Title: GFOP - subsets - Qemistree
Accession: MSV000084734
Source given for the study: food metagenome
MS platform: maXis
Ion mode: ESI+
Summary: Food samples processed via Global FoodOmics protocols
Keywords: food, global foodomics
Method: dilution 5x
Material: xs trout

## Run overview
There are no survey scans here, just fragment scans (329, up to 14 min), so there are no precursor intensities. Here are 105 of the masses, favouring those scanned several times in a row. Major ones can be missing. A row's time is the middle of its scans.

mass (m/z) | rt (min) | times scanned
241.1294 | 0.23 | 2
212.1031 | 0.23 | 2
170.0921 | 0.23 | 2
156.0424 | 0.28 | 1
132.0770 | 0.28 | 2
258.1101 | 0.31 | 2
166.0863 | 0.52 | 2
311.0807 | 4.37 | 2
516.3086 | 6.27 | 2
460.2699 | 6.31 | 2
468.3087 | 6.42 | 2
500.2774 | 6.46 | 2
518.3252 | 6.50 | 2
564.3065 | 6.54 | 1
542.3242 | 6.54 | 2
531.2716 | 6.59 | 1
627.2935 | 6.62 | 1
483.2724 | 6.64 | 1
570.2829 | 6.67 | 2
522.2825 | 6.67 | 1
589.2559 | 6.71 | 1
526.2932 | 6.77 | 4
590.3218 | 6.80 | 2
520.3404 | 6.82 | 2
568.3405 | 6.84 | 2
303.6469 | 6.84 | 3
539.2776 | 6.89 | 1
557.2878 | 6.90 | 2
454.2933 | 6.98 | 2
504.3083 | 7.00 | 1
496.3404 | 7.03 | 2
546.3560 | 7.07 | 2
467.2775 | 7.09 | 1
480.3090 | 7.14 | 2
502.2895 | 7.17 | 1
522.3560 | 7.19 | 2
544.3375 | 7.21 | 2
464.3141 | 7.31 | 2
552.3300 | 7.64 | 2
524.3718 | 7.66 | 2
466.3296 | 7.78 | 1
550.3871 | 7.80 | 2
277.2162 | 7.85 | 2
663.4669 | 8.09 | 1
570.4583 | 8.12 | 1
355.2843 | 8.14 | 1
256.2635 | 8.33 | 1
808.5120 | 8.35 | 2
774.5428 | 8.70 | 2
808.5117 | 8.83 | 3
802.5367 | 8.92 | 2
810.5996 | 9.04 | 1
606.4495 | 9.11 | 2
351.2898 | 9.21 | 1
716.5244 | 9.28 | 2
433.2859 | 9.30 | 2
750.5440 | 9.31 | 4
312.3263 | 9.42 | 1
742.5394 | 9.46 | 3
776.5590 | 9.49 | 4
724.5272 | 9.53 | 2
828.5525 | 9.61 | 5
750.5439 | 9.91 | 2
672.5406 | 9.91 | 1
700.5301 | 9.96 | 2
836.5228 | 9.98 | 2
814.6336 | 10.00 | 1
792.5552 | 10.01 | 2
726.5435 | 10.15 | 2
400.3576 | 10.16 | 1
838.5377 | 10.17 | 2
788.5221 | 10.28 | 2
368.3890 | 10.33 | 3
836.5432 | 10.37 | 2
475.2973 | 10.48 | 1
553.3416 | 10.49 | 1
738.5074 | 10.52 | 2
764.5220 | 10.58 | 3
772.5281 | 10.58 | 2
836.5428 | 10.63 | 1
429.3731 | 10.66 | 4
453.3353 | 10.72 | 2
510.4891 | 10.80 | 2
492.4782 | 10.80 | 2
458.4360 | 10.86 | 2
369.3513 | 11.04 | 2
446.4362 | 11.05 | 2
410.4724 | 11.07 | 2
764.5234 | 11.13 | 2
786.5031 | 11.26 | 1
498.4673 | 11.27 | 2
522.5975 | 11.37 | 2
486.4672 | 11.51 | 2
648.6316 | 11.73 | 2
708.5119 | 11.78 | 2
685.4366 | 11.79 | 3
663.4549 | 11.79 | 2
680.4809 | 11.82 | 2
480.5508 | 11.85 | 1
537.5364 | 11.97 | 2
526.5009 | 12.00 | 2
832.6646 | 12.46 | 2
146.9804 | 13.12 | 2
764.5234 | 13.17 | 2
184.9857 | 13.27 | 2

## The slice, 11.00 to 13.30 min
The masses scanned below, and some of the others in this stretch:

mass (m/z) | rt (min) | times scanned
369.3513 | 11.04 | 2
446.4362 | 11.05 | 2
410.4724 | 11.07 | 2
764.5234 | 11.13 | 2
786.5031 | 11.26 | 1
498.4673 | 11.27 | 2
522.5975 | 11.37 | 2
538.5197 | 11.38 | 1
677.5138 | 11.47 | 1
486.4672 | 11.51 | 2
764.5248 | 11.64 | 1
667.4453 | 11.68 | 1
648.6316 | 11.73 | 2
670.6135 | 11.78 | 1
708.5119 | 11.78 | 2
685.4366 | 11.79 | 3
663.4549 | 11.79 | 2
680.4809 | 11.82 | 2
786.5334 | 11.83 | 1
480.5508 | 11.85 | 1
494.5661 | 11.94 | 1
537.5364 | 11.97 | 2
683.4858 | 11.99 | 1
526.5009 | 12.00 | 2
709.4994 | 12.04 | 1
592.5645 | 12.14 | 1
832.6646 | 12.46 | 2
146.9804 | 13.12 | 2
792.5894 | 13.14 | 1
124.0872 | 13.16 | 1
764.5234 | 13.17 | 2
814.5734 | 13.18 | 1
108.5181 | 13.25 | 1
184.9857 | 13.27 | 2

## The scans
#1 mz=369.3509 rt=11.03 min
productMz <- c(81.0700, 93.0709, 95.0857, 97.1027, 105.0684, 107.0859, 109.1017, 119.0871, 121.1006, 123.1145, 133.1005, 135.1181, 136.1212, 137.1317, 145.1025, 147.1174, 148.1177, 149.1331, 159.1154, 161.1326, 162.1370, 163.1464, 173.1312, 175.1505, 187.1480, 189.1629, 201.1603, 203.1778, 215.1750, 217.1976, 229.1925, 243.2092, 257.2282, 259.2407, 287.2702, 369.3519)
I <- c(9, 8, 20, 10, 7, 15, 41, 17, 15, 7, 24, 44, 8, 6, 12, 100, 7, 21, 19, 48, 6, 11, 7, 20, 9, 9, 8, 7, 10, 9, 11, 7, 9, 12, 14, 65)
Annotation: Ion C27H45+, likely [M+H-2H2O]+ of C27H48O2; structure open. Confidence 0.73. Likely class: Steroids and steroid derivatives. A better scan would help confirm this.
Fragment ions: 81.0700 C6H9+ | 93.0709 C7H9+ | 95.0857 C7H11+ | 107.0859 C8H11+ | 109.1017 C8H13+ | 121.1006 C9H13+ | 135.1181 C10H15+ | 145.1025 C11H13+ | 147.1174 C11H15+ | 149.1331 C11H17+ | 161.1326 C12H17+ | 187.1480 C14H19+ (loss of C13H26) | 257.2282 C19H29+ (loss of C8H16) | 369.3519 C27H45+ (precursor)
Possible structures for C27H48O2 [M+H-2H2O]+ (probability): 5-beta-cholestan-3-beta,6-beta-diol, CC(C)CCCC(C)C1CCC2C3CC(O)C4CC(O)CCC4(C)C3CCC12C (0.10) | CC(C)CCCC(C)C1CCC2C3CCC4CC(O)CC(O)C4(C)C3CCC12C (0.05) | 5beta-cholestane-3alpha,7alpha-diol, CC(C)CCCC(C)C1CCC2C3C(O)CC4CC(O)CCC4(C)C3CCC12C (0.04) | 5alpha-Hydroxycholesterol, CC(C)CCCC(C)C1CCC2C3CCC4(O)CC(O)CCC4(C)C3CCC12C (0.04) | none of these (0.77)

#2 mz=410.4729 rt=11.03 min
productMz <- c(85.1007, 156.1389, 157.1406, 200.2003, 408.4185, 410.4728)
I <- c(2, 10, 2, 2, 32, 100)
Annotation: Tentative composition C28H60N+. A better scan would help confirm this.

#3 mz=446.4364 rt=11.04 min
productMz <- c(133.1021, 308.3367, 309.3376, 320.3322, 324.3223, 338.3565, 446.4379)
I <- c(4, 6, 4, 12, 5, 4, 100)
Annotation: Tentative composition C30H56NO+. Confidence 0.50.
Fragment ions: 133.1021 C10H13+ | 320.3322 C22H42N+ (loss of C8H14O) | 446.4379 C30H56NO+ (precursor)
Possible structures for C30H55NO [M+H]+ (probability): CC(C)CCCC(C)C1CCC2C3CCC4CC(OCCCN)CCC4(C)C3CCC12C (0.15) | none of these (0.85)

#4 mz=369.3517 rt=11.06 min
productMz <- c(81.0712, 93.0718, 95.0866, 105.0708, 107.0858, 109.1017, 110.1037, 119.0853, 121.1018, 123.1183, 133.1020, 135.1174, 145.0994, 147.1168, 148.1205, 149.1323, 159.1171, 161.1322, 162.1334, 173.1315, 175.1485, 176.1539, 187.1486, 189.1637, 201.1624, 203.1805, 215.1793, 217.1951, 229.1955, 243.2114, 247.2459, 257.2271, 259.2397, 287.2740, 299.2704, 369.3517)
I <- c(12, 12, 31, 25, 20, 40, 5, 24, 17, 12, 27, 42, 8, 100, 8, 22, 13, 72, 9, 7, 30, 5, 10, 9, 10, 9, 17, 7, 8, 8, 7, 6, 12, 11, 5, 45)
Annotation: [M+H-H2O]+ of C27H46O; best candidate, uncertain: Cholesterol, CC(C)CCCC(C)C1CCC2C3CC=C4CC(O)CCC4(C)C3CCC12C. Confidence 0.59. Likely class: Steroids and steroid derivatives.
Fragment ions: 95.0866 C7H11+ | 105.0708 C8H9+ | 107.0858 C8H11+ | 109.1017 C8H13+ | 119.0853 C9H11+ | 121.1018 C9H13+ | 133.1020 C10H13+ | 135.1174 C10H15+ | 147.1168 C11H15+ | 149.1323 C11H17+ | 159.1171 C12H15+ | 161.1322 C12H17+ | 175.1485 C13H19+ (loss of C14H26) | 187.1486 C14H19+ (loss of C13H26) | 189.1637 C14H21+ (loss of C13H24) | 203.1805 C15H23+ (loss of C12H22) | 215.1793 C16H23+ (loss of C11H22) | 217.1951 C16H25+ (loss of C11H20) | 229.1955 C17H25+ (loss of C10H20) | 243.2114 C18H27+ (loss of C9H18) | 257.2271 C19H29+ (loss of C8H16) | 287.2740 C21H35+ (loss of C6H10) | 369.3517 C27H45+ (precursor)
Possible structures for C27H46O [M+H-H2O]+ (probability): Cholesterol, CC(C)CCCC(C)C1CCC2C3CC=C4CC(O)CCC4(C)C3CCC12C (0.59) | none of these (0.41)

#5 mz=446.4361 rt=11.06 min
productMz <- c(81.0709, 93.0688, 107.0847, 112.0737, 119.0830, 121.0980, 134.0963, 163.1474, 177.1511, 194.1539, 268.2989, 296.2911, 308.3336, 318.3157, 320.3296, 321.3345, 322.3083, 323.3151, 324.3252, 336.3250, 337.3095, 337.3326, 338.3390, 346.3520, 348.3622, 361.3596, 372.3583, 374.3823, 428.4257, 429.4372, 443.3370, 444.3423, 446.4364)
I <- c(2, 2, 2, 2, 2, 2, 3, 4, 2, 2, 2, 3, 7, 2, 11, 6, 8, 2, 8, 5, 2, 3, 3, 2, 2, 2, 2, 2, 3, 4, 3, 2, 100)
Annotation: Mass differences fit H2O to 428.4257. Small ions: 134.0963 C9H12N+, 121.0980 C4H13N2O2+.

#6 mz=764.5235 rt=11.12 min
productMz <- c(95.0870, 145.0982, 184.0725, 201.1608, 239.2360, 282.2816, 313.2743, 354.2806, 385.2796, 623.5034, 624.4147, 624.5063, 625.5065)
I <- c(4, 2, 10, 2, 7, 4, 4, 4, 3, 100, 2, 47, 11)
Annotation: Composition C43H75NO8P+; not identified further.

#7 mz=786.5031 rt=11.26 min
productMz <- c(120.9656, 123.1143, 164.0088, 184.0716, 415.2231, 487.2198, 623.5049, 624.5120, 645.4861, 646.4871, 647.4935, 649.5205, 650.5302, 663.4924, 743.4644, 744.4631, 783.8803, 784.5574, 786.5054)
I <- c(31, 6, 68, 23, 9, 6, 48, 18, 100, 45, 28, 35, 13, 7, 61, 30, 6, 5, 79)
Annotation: Composition C43H74NNaO8P+; not identified further. Confidence 0.98. Likely class: Glycerophospholipids.
Fragment ions: 164.0088 C2H8NNaO4P+ | 415.2231 C19H37NaO6P+ | 649.5205 C41H70NaO4+ (loss of C2H4NO4P) | 650.5302 C39H73NO4P+ (loss of C4HNaO4) | 663.4924 C41H69NaO3P+ (loss of C2H5NO5) | 743.4644 C41H69NaO8P+ (loss of C2H5N) | 744.4631 C40H68NNaO8P+ (loss of C3H6) | 786.5054 C43H74NNaO8P+ (precursor)

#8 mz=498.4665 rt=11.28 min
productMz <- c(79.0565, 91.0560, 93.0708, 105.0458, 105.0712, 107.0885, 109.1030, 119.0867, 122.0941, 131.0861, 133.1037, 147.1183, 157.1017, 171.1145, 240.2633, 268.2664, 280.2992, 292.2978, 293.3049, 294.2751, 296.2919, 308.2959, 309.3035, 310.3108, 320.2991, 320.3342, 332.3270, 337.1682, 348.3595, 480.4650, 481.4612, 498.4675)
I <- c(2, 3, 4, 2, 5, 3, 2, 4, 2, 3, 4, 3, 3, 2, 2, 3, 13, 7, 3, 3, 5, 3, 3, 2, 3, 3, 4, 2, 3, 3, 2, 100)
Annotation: Small ions: 157.1017 C12H13+, 131.0861 C10H11+, 93.0708 C7H9+.

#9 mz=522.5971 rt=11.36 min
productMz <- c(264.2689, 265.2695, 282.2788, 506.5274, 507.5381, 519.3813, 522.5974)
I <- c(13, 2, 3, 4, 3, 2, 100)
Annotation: Tentative composition C36H76N+. A better scan would help confirm this.

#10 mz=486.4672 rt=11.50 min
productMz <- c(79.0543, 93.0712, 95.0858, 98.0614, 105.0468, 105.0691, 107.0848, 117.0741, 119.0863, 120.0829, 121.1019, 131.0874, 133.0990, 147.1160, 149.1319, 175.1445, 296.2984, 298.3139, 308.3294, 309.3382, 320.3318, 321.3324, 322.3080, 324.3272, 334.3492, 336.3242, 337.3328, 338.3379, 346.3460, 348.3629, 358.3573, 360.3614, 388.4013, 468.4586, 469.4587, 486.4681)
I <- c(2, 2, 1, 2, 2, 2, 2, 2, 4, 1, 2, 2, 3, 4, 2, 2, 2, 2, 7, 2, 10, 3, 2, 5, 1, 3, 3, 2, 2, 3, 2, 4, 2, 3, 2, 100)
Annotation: Tentative composition C33H60NO+. A better scan would help confirm this.

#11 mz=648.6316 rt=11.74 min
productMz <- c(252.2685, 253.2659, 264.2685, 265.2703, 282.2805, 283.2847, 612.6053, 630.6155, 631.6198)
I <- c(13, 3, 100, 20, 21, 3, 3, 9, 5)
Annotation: The fragments point to ceramide: Cer 18:1;O2/24:1, C42H81NO3, [M+H]+. Double-bond positions are not determined.
Fragment ions: 252.2685 C17H34N+ | 264.2685 C18H34N+ | 282.2805 C18H36NO+

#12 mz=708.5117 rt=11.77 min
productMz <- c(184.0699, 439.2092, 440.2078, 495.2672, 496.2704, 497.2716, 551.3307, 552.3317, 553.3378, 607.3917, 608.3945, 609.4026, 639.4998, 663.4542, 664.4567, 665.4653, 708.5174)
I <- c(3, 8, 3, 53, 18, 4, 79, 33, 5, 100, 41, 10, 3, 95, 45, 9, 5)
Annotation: Mass differences fit C2H7N to 663.4542. Formula candidates: C44H71NO4P+, score 0.09.

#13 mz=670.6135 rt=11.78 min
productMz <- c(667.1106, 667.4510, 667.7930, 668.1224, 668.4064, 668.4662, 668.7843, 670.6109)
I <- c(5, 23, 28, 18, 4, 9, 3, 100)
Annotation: Comes out with scan 11, and the two masses fit one molecule, C42H81NO3, as [M+H]+ there and [M+Na]+ here. The ion is then C42H81NNaO3+.

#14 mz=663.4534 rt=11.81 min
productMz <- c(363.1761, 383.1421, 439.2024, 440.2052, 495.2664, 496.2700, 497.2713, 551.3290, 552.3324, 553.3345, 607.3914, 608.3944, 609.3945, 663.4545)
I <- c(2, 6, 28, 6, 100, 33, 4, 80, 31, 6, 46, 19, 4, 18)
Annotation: [M+H]+ of Tris(2,4-di-tert-butylphenyl)phosphate (C42H63O4P); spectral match. CC(C)(C)c1ccc(OP(=O)(Oc2ccc(C(C)(C)C)cc2C(C)(C)C)Oc2ccc(C(C)(C)C)cc2C(C)(C)C)c(C(C)(C)C)c1. Belongs to Organic acids and derivatives > Organic phosphoric acids and derivatives.
Fragment ions: 383.1421 C22H24O4P+ | 495.2664 C30H40O4P+ (loss of C12H24) | 551.3290 C34H48O4P+ (loss of C8H16) | 607.3914 C38H56O4P+ (loss of C4H8) | 663.4545 C42H64O4P+ (precursor)

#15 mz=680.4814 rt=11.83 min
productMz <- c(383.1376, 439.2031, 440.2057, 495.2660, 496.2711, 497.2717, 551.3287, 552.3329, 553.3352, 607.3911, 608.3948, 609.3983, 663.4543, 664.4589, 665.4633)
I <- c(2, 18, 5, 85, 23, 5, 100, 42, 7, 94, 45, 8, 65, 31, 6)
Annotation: Elutes with scan 14, and together they fit one molecule, C42H63O4P, as [M+H]+ there and [M+NH4]+ here. Likely Tris(2,4-di-tert-butylphenyl)phosphate, CC(C)(C)c1ccc(OP(=O)(Oc2ccc(C(C)(C)C)cc2C(C)(C)C)Oc2ccc(C(C)(C)C)cc2C(C)(C)C)c(C(C)(C)C)c1 (C42H63O4P, [M+NH4]+). Confidence 0.83. Likely class: Organic phosphoric acids and derivatives.
Fragment ions: 495.2660 C30H40O4P+ (loss of C12H27N) | 551.3287 C34H48O4P+ (loss of C8H19N) | 607.3911 C38H56O4P+ (loss of C4H11N) | 663.4543 C42H64O4P+ (loss of NH3)
Possible structures for C42H63O4P [M+NH4]+ (probability): Tris(2,4-di-tert-butylphenyl)phosphate, CC(C)(C)c1ccc(OP(=O)(Oc2ccc(C(C)(C)C)cc2C(C)(C)C)Oc2ccc(C(C)(C)C)cc2C(C)(C)C)c(C(C)(C)C)c1 (0.83) | none of these (0.17)

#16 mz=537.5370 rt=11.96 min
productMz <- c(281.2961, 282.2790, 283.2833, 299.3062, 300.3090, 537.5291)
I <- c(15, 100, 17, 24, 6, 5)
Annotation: Composition C34H69N2O2+; not identified further.

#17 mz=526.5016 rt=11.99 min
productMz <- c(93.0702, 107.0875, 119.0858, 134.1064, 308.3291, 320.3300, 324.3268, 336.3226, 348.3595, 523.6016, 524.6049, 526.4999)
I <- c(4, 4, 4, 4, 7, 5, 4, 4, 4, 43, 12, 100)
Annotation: Small ions: 119.0858 C9H11+, 93.0702 C7H9+.

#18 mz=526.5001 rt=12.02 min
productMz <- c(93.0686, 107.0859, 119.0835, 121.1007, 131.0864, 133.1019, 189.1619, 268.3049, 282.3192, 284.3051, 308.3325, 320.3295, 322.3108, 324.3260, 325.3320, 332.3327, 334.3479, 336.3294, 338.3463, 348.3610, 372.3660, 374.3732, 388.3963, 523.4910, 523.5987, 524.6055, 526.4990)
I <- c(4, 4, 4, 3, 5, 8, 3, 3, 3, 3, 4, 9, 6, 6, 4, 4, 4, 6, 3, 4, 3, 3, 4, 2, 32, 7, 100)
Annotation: Small ions: 133.1019 C10H13+, 131.0864 C10H11+, 107.0859 C8H11+.

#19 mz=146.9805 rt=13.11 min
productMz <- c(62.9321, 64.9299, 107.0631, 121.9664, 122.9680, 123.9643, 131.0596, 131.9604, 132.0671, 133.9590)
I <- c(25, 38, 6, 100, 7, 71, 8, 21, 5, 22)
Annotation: Reads as inorganic or metal-containing ion. Confidence 0.80.

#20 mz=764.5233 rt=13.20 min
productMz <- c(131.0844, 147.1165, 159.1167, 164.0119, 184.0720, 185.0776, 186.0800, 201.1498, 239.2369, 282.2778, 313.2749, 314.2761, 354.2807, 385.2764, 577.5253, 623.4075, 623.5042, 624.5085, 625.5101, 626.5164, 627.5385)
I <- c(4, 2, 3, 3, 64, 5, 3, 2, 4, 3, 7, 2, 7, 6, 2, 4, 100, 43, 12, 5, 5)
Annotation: Composition C43H75NO8P+; not identified further.

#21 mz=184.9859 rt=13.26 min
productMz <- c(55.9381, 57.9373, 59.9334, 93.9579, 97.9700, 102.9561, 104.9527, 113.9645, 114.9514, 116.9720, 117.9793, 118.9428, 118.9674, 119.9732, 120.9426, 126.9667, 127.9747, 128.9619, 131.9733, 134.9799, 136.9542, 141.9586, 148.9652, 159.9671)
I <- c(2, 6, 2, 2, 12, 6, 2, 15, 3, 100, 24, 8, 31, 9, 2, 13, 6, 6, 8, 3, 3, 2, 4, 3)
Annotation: Reads as inorganic or metal-containing ion. Confidence 0.80.

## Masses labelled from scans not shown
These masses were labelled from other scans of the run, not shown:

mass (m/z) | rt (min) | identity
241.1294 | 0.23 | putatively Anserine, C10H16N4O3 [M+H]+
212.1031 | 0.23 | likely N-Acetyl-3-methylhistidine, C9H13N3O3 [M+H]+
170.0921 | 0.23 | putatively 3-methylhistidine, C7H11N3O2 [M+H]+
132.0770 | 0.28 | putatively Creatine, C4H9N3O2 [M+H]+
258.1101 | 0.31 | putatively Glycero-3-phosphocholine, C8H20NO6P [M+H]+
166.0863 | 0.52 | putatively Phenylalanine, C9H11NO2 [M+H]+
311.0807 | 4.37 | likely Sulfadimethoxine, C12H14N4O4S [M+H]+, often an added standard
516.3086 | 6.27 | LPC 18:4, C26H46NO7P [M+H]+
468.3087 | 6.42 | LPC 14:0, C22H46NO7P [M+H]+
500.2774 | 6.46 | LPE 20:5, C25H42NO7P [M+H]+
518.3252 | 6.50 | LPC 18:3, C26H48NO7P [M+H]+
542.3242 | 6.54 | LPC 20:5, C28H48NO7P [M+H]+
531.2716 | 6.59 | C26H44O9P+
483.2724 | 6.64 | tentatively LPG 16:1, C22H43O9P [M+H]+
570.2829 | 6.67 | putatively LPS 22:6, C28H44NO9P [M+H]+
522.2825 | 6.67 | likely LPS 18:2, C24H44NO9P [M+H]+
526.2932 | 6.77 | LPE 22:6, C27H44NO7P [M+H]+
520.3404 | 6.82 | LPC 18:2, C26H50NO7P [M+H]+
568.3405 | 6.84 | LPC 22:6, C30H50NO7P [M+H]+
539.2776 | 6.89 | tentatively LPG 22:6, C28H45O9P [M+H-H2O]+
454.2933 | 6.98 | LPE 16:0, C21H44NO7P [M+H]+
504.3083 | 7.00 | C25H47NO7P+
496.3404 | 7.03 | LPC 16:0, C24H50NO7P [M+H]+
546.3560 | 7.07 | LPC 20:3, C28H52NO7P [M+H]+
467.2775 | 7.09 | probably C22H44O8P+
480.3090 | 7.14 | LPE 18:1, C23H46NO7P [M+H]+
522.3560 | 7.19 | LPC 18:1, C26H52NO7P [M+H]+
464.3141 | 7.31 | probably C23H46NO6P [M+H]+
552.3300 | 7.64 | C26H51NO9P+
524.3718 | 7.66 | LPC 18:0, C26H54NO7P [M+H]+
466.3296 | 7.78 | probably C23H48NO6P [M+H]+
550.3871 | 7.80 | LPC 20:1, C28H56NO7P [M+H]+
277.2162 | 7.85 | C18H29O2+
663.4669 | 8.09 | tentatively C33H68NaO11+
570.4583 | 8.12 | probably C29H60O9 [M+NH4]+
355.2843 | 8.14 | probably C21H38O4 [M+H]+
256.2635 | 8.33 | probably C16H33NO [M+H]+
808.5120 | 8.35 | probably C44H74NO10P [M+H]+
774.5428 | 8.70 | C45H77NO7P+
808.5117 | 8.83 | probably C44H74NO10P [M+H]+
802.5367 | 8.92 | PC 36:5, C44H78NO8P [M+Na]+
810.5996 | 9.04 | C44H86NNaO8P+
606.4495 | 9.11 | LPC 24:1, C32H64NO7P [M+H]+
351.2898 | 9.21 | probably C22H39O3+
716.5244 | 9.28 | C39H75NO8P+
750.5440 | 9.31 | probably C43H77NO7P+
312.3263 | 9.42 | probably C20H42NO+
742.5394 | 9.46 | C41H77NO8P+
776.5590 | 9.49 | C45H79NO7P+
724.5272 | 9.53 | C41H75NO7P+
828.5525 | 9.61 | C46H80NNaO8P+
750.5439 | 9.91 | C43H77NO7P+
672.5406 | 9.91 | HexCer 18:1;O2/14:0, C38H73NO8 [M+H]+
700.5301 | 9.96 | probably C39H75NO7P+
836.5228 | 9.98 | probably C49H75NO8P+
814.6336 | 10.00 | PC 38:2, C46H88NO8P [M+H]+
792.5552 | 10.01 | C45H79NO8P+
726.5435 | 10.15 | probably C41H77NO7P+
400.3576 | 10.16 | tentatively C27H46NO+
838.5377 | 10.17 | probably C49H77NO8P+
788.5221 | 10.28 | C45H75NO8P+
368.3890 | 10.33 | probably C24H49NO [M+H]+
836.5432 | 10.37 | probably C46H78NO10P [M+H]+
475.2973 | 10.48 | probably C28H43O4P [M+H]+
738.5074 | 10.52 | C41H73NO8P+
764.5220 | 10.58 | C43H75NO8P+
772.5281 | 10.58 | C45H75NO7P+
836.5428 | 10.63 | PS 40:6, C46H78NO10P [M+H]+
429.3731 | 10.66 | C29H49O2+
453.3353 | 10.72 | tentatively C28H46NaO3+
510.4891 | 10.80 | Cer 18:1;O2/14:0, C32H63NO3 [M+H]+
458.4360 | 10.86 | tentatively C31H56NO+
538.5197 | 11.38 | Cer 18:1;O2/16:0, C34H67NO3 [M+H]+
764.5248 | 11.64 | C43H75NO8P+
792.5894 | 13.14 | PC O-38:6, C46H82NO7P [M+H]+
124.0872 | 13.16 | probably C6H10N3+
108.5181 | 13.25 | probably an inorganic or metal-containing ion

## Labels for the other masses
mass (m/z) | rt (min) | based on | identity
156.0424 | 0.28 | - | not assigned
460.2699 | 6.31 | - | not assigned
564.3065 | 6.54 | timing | probably [M+Na]+ of the molecule that gives 542.3242 (LPC 20:5)
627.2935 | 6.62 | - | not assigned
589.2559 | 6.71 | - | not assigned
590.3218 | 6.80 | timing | probably [M+Na]+ of the molecule that gives 568.3405 (LPC 22:6)
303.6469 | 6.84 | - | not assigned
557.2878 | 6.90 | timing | probably [M+H]+ of the molecule that gives 539.2776 (tentatively LPG 22:6)
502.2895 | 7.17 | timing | probably [M+Na]+ of the molecule that gives 480.3090 (LPE 18:1)
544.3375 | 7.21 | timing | probably [M+Na]+ of the molecule that gives 522.3560 (LPC 18:1)
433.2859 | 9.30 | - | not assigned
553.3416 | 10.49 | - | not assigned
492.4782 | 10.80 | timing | probably [M+H-H2O]+ of the molecule that gives 510.4891 (Cer 18:1;O2/14:0)
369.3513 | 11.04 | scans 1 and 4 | tentatively Cholesterol, C27H46O [M+H-H2O]+
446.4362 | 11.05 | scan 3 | tentatively C30H56NO+
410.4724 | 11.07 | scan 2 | tentatively C28H60N+
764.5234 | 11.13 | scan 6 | probably C43H75NO8P+
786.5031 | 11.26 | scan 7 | C43H74NNaO8P+
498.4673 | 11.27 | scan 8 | not assigned
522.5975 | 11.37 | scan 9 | tentatively C36H76N+
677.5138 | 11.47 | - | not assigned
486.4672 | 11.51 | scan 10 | tentatively C33H60NO+
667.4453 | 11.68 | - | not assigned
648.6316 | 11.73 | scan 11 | Cer 18:1;O2/24:1, C42H81NO3 [M+H]+
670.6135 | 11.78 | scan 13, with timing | probably [M+Na]+ of the molecule that gives 648.6316 (Cer 18:1;O2/24:1)
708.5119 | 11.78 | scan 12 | not assigned
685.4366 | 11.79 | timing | probably [M+Na]+ of the molecule that gives 663.4549 (putatively Tris(2,4-di-tert-butylphenyl)phosphate), usually a lab contaminant
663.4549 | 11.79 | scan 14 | putatively Tris(2,4-di-tert-butylphenyl)phosphate, C42H63O4P [M+H]+, usually a lab contaminant
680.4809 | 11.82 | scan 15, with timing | probably [M+NH4]+ of the molecule that gives 663.4549 (putatively Tris(2,4-di-tert-butylphenyl)phosphate), usually a lab contaminant
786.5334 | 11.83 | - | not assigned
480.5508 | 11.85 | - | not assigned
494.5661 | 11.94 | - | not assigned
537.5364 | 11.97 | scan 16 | probably C34H69N2O2+
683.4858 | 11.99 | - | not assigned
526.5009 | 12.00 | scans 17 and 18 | not assigned
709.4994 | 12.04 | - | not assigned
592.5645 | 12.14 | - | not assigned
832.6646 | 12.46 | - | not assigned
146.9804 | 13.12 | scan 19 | probably an inorganic or metal-containing ion
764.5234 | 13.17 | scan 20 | probably C43H75NO8P+
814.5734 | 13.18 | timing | probably [M+Na]+ of the molecule that gives 792.5894 (PC O-38:6)
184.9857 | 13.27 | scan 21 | probably an inorganic or metal-containing ion

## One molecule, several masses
- At 6.54 min, 2 masses probably come from one molecule, LPC 20:5 (C28H48NO7P): 542.3242 [M+H]+ and 564.3065 [M+Na]+.
- At 6.84 min, 2 masses probably come from one molecule, LPC 22:6 (C30H50NO7P): 568.3405 [M+H]+ and 590.3218 [M+Na]+.
- At 6.89 min, 2 masses probably come from one molecule, tentatively LPG 22:6 (C28H45O9P): 539.2776 [M+H-H2O]+ and 557.2878 [M+H]+.
- At 7.14 min, 2 masses probably come from one molecule, LPE 18:1 (C23H46NO7P): 480.3090 [M+H]+ and 502.2895 [M+Na]+.
- At 7.19 min, 2 masses probably come from one molecule, LPC 18:1 (C26H52NO7P): 522.3560 [M+H]+ and 544.3375 [M+Na]+.
- At 10.80 min, 2 masses probably come from one molecule, Cer 18:1;O2/14:0 (C32H63NO3): 510.4891 [M+H]+ and 492.4782 [M+H-H2O]+.
- At 11.73 min, 2 masses probably come from one molecule, Cer 18:1;O2/24:1 (C42H81NO3): 648.6316 [M+H]+ and 670.6135 [M+Na]+.
- At 11.79 min, 3 masses probably come from one molecule, putatively Tris(2,4-di-tert-butylphenyl)phosphate (C42H63O4P), usually a lab contaminant: 663.4549 [M+H]+, 685.4366 [M+Na]+ and 680.4809 [M+NH4]+.
- At 13.14 min, 2 masses probably come from one molecule, PC O-38:6 (C46H82NO7P): 792.5894 [M+H]+ and 814.5734 [M+Na]+.